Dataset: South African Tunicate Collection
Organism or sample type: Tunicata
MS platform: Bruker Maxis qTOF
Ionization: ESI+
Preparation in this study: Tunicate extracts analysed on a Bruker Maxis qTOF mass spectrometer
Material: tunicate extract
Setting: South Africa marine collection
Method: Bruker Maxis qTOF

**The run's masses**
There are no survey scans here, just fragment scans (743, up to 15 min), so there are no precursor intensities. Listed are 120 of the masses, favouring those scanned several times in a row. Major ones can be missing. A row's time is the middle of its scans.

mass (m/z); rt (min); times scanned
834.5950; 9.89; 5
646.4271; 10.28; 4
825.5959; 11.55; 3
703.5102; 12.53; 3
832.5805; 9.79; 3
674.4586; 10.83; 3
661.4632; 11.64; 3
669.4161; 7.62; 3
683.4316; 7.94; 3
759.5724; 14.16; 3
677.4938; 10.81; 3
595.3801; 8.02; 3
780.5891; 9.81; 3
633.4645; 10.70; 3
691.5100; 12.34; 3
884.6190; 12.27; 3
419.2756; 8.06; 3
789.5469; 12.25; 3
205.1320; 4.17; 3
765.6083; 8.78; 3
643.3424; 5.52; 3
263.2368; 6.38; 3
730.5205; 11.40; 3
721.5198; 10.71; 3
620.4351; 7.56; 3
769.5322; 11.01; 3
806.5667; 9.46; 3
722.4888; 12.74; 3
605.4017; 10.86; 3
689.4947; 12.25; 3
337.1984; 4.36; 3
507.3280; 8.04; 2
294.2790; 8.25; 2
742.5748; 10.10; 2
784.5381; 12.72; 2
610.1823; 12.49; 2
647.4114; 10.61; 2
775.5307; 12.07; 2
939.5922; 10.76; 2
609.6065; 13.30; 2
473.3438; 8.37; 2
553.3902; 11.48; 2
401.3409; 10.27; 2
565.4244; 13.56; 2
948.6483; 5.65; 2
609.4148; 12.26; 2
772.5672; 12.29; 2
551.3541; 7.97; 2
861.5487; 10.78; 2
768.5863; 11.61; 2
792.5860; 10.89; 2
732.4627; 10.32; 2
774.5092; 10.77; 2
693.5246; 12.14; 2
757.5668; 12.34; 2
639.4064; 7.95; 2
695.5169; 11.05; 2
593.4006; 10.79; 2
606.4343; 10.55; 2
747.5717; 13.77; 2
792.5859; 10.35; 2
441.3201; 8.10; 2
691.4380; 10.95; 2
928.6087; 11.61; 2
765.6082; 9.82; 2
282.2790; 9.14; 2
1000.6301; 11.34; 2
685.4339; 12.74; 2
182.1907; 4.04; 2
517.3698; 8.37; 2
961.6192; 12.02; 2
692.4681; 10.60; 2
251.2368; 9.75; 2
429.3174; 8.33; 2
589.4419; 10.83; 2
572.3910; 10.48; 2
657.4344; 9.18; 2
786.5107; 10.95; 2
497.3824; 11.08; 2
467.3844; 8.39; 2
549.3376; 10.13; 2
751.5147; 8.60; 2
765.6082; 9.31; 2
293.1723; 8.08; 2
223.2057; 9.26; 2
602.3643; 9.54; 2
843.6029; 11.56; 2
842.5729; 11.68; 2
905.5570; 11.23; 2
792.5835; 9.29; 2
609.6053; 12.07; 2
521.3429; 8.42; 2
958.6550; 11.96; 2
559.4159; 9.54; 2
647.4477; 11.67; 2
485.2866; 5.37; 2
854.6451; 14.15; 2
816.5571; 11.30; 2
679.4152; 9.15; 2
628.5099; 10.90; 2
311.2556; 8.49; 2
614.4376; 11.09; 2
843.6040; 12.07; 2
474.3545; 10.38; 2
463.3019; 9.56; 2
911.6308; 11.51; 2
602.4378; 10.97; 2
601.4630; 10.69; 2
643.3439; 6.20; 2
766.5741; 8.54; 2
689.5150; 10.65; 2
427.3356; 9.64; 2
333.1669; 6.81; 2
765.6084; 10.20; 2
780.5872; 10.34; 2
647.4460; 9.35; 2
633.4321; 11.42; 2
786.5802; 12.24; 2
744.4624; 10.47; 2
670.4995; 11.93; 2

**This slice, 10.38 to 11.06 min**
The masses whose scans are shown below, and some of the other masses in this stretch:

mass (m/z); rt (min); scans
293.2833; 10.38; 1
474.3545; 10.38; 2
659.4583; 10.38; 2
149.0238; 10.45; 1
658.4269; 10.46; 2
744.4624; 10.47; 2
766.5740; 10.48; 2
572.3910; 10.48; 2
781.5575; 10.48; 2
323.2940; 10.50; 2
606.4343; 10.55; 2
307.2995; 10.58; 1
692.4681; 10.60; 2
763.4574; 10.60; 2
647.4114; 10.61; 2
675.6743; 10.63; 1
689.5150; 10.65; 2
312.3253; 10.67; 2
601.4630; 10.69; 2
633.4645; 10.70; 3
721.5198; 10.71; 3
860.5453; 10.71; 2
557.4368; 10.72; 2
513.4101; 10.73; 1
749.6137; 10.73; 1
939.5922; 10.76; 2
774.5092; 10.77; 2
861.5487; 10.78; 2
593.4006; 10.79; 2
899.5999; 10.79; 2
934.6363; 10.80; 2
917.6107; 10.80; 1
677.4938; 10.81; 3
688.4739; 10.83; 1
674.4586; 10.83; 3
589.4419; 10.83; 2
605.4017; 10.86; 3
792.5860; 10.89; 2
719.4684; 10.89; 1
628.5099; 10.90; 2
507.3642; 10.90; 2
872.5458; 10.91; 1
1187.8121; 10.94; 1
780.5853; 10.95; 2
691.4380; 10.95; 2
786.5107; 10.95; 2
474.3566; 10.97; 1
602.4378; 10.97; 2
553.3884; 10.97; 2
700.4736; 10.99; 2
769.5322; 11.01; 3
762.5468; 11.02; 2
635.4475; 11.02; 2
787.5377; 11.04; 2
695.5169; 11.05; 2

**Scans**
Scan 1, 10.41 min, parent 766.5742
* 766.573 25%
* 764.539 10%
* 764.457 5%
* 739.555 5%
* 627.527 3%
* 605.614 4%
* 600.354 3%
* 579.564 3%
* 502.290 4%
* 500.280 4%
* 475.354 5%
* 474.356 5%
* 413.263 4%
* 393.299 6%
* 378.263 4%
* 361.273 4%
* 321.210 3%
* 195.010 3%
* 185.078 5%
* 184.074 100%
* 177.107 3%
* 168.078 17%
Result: Composition C44H81NO7P+; not identified further. Class: Glycerophospholipids.
Peak assignments:
- 766.573 precursor
- 502.290 C25H45NO7P+
- 500.280 C25H43NO7P+
- 475.354 C26H52O5P+
- 393.299 C24H41O4+
- 184.074 C5H15NO4P+
- 168.078 C5H15NO3P+

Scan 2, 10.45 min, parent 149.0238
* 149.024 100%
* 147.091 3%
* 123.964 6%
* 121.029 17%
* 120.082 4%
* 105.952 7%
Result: Mass differences fit CO to 121.029. No confident formula. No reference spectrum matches.

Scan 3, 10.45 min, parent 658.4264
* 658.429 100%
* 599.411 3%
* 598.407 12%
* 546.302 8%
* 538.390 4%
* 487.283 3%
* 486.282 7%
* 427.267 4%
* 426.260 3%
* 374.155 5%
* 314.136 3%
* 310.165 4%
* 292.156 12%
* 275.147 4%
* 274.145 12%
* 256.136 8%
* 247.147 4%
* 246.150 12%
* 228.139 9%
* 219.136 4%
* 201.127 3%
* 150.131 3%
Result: Mass differences fit C2H4O2 to 598.407. No confident formula. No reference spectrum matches.

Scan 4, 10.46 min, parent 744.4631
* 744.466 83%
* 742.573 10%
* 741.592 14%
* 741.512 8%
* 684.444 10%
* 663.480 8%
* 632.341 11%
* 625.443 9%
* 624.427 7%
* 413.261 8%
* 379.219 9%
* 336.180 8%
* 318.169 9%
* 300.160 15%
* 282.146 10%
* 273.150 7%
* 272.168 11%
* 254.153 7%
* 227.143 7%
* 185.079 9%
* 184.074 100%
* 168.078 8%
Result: PC 34:9, C42H66NO8P, [M+H]+; phosphatidylcholine by its class-specific fragments. Sum composition; the individual chains are not resolved.
Peak assignments:
- 744.466 precursor
- 632.341 C34H51NO8P+ loss of C8H16
- 336.180 C18H26NO5+
- 300.160 C18H22NO3+
- 282.146 C11H25NO5P+
- 273.150 C17H21O3+
- 227.143 C16H19O+
- 184.074 C5H15NO4P+
- 168.078 C5H15NO3P+

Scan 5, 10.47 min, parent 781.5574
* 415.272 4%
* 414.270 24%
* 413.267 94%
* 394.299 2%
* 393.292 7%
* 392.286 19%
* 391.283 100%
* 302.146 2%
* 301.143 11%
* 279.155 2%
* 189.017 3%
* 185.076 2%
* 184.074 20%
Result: Composition C44H79NO8P+; not identified further. Class: Glycerophospholipids. The selected precursor is its M+1 isotope peak.

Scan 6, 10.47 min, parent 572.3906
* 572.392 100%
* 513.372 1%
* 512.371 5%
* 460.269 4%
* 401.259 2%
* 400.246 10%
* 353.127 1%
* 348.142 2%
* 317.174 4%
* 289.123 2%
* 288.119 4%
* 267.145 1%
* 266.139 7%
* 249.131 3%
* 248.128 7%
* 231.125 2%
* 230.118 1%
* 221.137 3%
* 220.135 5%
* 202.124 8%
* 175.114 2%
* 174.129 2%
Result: Mass differences fit C2H4O2 to 512.371. By mass alone: 174.129 C12H16N+. No confident formula. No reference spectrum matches.

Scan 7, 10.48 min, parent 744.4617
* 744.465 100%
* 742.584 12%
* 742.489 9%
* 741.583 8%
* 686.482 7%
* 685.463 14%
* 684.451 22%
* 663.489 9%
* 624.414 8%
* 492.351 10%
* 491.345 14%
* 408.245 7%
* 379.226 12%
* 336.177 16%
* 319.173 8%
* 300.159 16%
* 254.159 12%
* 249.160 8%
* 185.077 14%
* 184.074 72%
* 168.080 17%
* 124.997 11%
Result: PC 34:9, C42H66NO8P, [M+H]+; phosphatidylcholine by its class-specific fragments. Only the total of carbons and double bonds is known.
Peak assignments:
- 744.465 precursor
- 336.177 C25H22N+
- 249.160 C12H26O3P+
- 184.074 C5H15NO4P+
- 168.080 C5H15NO3P+

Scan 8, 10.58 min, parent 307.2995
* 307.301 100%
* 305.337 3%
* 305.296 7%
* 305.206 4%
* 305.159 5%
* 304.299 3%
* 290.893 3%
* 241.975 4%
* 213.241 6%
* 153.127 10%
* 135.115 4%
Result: Best ion formula, uncertain: C21H39O+.

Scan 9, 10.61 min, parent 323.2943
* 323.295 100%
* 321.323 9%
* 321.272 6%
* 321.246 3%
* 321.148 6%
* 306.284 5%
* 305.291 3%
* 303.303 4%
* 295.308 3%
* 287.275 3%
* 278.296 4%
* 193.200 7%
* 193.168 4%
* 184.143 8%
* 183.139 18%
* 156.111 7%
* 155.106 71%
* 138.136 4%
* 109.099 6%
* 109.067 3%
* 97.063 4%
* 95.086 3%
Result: Best ion formula, uncertain: C21H39O2+.
Structure candidates for C21H38O2 [M+H]+, most likely first:
- 7% dodecyl 2-methylocta-2,4-dienoate, CCCC=CC=C(C)C(=O)OCCCCCCCCCCCC
- 5% 5-dodec-2-enyl-2,2-dimethyl-5-prop-2-enyl-1,3-dioxane, C=CCC1(CC=CCCCCCCCCC)COC(C)(C)OC1
- 4% 3-Hexadecyl-5-methylfuran-2(5H)-one, CCCCCCCCCCCCCCCCC1=CC(C)OC1=O
- 84% something else
Peak assignments:
- 323.295 precursor
- 183.139 C11H19O2+ loss of C10H20
- 155.106 C9H15O2+ loss of C12H24
- 95.086 C7H11+

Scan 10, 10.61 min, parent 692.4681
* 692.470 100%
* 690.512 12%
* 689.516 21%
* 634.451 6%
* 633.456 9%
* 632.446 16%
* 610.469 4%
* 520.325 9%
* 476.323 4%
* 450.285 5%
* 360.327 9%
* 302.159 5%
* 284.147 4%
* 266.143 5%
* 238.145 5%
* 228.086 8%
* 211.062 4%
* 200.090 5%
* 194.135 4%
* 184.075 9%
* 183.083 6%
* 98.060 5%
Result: Mass differences fit C2H4O2 to 632.446. No confident formula. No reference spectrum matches.

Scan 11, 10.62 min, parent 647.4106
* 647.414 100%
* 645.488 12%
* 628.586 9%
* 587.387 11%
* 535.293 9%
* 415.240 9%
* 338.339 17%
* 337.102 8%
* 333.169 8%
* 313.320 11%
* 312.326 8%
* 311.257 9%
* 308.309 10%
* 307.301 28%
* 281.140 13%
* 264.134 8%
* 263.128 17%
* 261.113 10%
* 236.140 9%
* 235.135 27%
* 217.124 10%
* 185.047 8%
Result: No confident formula. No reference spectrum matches.

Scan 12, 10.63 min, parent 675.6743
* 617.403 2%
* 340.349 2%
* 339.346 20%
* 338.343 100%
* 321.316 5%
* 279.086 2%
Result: Composition C44H87N2O2+; not identified further. Class: Fatty Acyls.
Peak assignments:
- 338.343 C22H44NO+
- 321.316 C22H41O+

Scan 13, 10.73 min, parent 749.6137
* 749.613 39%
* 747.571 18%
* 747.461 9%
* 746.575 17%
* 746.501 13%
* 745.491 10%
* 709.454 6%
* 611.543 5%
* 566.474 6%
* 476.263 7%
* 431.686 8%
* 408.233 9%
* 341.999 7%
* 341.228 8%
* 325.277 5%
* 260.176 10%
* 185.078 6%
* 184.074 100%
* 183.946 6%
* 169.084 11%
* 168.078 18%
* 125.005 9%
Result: A weak lead: PC O-33:1, C41H82NO7P, [M+NH4]+.
Peak assignments:
- 749.613 precursor
- 184.074 C5H15NO4P+
- 168.078 C5H15NO3P+

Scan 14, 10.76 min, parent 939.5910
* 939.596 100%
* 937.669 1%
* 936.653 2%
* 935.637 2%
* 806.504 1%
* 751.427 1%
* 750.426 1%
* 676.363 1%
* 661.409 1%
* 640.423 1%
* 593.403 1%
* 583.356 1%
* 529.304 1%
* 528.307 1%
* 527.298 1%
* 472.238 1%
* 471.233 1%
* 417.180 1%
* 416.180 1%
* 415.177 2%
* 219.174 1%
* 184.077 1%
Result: Best ion formula, uncertain: C56H84NaO10+. A better scan would help confirm this.
Peak assignments:
- 939.596 precursor
- 529.304 C27H45O10+
- 417.180 C28H26NaO2+
- 415.177 C23H27O7+

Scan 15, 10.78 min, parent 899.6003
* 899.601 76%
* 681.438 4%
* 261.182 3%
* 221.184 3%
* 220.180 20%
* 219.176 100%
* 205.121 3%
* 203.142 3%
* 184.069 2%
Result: Best ion formula, uncertain: C56H83O9+. This ion alone may not settle the call.
Peak assignments:
- 899.601 precursor
- 219.176 C15H23O+

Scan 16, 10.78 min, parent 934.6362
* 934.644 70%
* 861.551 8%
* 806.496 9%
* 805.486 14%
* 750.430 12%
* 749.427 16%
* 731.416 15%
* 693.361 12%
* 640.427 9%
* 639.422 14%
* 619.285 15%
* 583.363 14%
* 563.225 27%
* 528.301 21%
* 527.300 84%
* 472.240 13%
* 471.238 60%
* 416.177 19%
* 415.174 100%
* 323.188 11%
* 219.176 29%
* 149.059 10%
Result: Tentatively CC(C)(C)c1cc(CCC(=O)OCC(CO)(COC(=O)CCc2cc(C(C)(C)C)c(O)c(C(C)(C)C)c2)COC(=O)CCc2cc(C(C)(C)C)c(O)c(C(C)(C)C)c2)cc(C(C)(C)C)c1O or a related isomer (C56H84O10, [M+NH4]+). This ion alone may not settle the call.
Peak assignments:
- 934.644 precursor
- 861.551 C52H77O10+ loss of C4H11N
- 805.486 C48H69O10+ loss of C8H19N
- 749.427 C44H61O10+ loss of C12H27N
- 693.361 C40H53O10+
- 640.427 C38H58NO7+
- 639.422 C39H59O7+
- 583.363 C35H51O7+
- 527.300 C31H43O7+
- 471.238 C27H35O7+
- 415.174 C23H27O7+
- 219.176 C15H23O+
- 149.059 C9H9O2+

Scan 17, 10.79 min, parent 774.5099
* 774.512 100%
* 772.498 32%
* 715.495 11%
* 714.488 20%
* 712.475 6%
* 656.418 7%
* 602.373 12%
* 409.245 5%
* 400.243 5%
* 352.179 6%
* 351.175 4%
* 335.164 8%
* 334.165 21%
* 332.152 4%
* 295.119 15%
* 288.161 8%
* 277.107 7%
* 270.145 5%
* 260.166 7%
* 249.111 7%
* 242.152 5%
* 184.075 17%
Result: PC 36:8, C44H72NO8P, [M+H]+; phosphatidylcholine by its class-specific fragments. Only the total of carbons and double bonds is known.
Peak assignments:
- 774.512 precursor
- 714.488 C42H69NO6P+ loss of C2H4O2
- 332.152 C18H22NO5+
- 288.161 C17H22NO3+
- 270.145 C10H25NO5P+
- 260.166 C16H22NO2+
- 249.111 C14H17O4+
- 242.152 C9H25NO4P+
- 184.075 C12H10NO+

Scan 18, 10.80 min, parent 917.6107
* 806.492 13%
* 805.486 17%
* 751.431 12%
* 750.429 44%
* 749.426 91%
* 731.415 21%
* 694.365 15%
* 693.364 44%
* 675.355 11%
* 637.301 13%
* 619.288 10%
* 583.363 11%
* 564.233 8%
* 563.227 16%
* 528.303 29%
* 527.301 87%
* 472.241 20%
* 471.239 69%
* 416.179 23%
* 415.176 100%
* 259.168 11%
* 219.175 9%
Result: Elutes with scan 16, and together they fit one molecule, C56H84O10, as [M+NH4]+ there and [M+H]+ here. [M+H]+ of C56H84O10; best candidate, uncertain: CC(C)(C)c1cc(CCC(=O)OCC(CO)(COC(=O)CCc2cc(C(C)(C)C)c(O)c(C(C)(C)C)c2)COC(=O)CCc2cc(C(C)(C)C)c(O)c(C(C)(C)C)c2)cc(C(C)(C)C)c1O.
Structure candidates for C56H84O10 [M+H]+, most likely first:
- 66% CC(C)(C)c1cc(CCC(=O)OCC(CO)(COC(=O)CCc2cc(C(C)(C)C)c(O)c(C(C)(C)C)c2)COC(=O)CCc2cc(C(C)(C)C)c(O)c(C(C)(C)C)c2)cc(C(C)(C)C)c1O
- 34% something else
Peak assignments:
- 805.486 C48H69O10+ loss of C8H16
- 749.426 C44H61O10+ loss of C12H24
- 731.415 C44H59O9+ loss of C12H26O
- 693.364 C40H53O10+
- 675.355 C40H51O9+
- 637.301 C36H45O10+
- 619.288 C36H43O9+
- 583.363 C35H51O7+
- 563.227 C32H35O9+
- 527.301 C31H43O7+
- 471.239 C27H35O7+
- 415.176 C23H27O7+
- 259.168 C17H23O2+
- 219.175 C15H23O+

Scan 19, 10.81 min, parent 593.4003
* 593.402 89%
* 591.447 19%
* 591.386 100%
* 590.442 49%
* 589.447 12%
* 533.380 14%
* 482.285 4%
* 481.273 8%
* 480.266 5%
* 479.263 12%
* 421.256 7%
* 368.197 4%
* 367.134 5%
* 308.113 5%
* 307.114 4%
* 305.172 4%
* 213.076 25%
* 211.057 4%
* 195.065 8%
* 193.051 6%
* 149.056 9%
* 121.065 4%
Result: Best ion formula, uncertain: C32H58NaO8+.

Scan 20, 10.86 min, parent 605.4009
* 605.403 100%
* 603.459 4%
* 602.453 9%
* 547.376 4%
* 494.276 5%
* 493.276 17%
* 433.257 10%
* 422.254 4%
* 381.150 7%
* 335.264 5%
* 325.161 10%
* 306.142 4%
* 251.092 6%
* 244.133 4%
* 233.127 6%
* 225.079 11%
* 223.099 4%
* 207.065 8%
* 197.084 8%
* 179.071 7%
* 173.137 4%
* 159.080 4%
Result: Likely formula C33H58O8 ([M+Na]+, ion C33H58NaO8+). A better scan would help confirm this.
Peak assignments:
- 605.403 precursor
- 493.276 C25H42NaO8+ loss of C8H16
- 433.257 C23H38NaO6+ loss of C10H20O2
- 381.150 C17H26NaO8+
- 251.092 C13H15O5+
- 223.099 C12H15O4+
- 207.065 C11H11O4+
- 179.071 C10H11O3+

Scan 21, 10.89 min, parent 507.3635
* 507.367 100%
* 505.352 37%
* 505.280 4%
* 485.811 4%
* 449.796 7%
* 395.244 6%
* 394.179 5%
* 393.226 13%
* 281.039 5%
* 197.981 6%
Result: Ranked ion formulas (unconfirmed): C30H51O6+ 0.10. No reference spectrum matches.

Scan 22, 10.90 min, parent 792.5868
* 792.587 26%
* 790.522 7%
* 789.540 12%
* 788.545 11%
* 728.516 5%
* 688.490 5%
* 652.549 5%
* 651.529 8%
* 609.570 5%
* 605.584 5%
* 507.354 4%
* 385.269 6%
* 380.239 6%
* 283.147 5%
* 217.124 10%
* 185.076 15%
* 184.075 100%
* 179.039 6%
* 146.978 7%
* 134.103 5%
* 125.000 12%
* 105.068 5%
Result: Likely formula C46H82NO7P ([M+H]+, ion C46H83NO7P+). Class: Glycerophospholipids.
Peak assignments:
- 792.587 precursor
- 217.124 C14H17O2+
- 125.000 C2H6O4P+

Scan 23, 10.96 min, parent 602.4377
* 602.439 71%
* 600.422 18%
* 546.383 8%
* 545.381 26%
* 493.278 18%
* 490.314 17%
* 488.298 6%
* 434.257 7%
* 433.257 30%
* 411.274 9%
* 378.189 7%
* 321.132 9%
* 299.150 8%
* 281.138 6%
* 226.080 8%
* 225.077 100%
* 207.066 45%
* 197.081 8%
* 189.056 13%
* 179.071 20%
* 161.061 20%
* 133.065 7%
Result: Ranked ion formulas (unconfirmed): C36H60NO6+ 0.16. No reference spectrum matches.

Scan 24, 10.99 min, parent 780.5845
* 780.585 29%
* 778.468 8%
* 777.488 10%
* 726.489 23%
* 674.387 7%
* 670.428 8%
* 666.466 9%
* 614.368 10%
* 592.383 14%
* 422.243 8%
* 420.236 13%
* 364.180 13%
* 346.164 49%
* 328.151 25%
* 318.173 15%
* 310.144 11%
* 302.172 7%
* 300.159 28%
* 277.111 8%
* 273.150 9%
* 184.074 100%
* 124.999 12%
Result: Likely formula C45H82NO7P ([M+H]+, ion C45H83NO7P+). A better scan would help confirm this.
Peak assignments:
- 780.585 precursor
- 328.151 C12H27NO7P+
- 318.173 C18H24NO4+
- 302.172 C11H29NO6P+
- 273.150 C17H21O3+
- 184.074 C5H15NO4P+
- 124.999 C2H6O4P+

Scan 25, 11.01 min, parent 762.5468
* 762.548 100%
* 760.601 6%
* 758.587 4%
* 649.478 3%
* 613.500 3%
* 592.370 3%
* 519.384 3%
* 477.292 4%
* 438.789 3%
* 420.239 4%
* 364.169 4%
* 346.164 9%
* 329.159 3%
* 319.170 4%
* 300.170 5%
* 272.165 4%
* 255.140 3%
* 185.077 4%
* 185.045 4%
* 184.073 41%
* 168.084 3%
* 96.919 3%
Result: ether phosphatidylcholine; PC O-36:7; C44H76NO7P; [M+H]+.
Peak assignments:
- 762.548 precursor
- 649.478 C42H66O3P+
- 519.384 C28H56O6P+
- 272.165 C17H22NO2+
- 255.140 C17H19O2+
- 184.073 C5H15NO4P+

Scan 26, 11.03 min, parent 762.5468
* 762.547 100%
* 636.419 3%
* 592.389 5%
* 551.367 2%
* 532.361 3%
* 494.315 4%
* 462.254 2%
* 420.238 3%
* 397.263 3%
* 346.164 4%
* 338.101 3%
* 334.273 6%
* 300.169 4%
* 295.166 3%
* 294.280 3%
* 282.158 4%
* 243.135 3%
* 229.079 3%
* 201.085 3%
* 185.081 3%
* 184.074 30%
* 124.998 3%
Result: Lipid: PC O-36:7 (C44H76NO7P, [M+H]+).
Peak assignments:
- 762.547 precursor
- 295.166 C13H28O5P+
- 294.280 C19H36NO+
- 243.135 C9H24O5P+
- 185.081 C9H13O4+
- 184.074 C5H15NO4P+

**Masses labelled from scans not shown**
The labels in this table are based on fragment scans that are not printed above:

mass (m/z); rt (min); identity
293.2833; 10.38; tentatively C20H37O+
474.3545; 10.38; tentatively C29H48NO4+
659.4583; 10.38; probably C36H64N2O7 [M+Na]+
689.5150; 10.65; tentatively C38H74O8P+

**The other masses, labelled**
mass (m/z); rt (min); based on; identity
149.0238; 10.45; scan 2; unknown
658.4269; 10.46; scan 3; unknown
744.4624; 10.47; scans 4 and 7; PC 34:9, C42H66NO8P [M+H]+
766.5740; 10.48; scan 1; C44H81NO7P+
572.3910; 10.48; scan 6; unknown
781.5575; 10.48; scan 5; perhaps an isotope peak of C44H79NO8P+
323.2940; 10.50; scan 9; tentatively C21H39O2+
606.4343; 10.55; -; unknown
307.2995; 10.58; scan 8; tentatively C21H39O+
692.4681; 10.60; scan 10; unknown
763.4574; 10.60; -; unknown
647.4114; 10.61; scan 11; unknown
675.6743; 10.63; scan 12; C44H87N2O2+
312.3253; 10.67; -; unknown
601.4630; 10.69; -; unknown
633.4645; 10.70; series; probably a PEG-type polymer or detergent, in a series with steps of C2H4O
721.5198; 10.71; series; probably a PEG-type polymer or detergent, in a series with steps of C2H4O
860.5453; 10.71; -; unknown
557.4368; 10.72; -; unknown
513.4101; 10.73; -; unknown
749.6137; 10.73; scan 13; tentatively PC O-33:1, C41H82NO7P [M+NH4]+
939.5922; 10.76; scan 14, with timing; probably [M+Na]+ of the molecule that gives 917.6107 (C56H84O10), usually a lab contaminant
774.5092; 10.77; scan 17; PC 36:8, C44H72NO8P [M+H]+
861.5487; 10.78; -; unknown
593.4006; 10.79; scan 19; tentatively C32H58NaO8+
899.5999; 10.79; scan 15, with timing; probably [M+H-H2O]+ of the molecule that gives 917.6107 (C56H84O10), usually a lab contaminant
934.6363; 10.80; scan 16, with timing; probably [M+NH4]+ of the molecule that gives 917.6107 (C56H84O10), usually a lab contaminant
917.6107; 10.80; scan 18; tentatively CC(C)(C)c1cc(CCC(=O)OCC(CO)(COC(=O)CCc2cc(C(C)(C)C)c(O)c(C(C)(C)C)c2)COC(=O)CCc2cc(C(C)(C)C)c(O)c(C(C)(C)C)c2)cc(C(C)(C)C)c1O, C56H84O10 [M+H]+, usually a lab contaminant
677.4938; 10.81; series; probably a PEG-type polymer or detergent, in a series with steps of C2H4O
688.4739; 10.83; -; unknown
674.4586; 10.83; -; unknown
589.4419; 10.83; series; probably a PEG-type polymer or detergent, in a series with steps of C2H4O
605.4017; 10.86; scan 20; probably C33H58O8 [M+Na]+
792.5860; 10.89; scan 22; probably C46H82NO7P [M+H]+
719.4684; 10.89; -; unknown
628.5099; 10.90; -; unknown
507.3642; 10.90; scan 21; unknown
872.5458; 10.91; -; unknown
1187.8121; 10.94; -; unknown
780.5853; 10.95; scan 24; probably C45H82NO7P [M+H]+
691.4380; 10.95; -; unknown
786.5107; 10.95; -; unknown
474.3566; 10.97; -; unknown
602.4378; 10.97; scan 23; unknown
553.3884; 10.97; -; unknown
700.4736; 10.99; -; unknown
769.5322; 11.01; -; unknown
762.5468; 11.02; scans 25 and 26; PC O-36:7, C44H76NO7P [M+H]+
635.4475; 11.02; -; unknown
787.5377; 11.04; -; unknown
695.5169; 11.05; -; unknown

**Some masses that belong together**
- At 10.80 min, 4 masses probably come from one molecule, tentatively CC(C)(C)c1cc(CCC(=O)OCC(CO)(COC(=O)CCc2cc(C(C)(C)C)c(O)c(C(C)(C)C)c2)COC(=O)CCc2cc(C(C)(C)C)c(O)c(C(C)(C)C)c2)cc(C(C)(C)C)c1O (C56H84O10), usually a lab contaminant: 917.6107 [M+H]+, 939.5922 [M+Na]+, 934.6363 [M+NH4]+ and 899.5999 [M+H-H2O]+.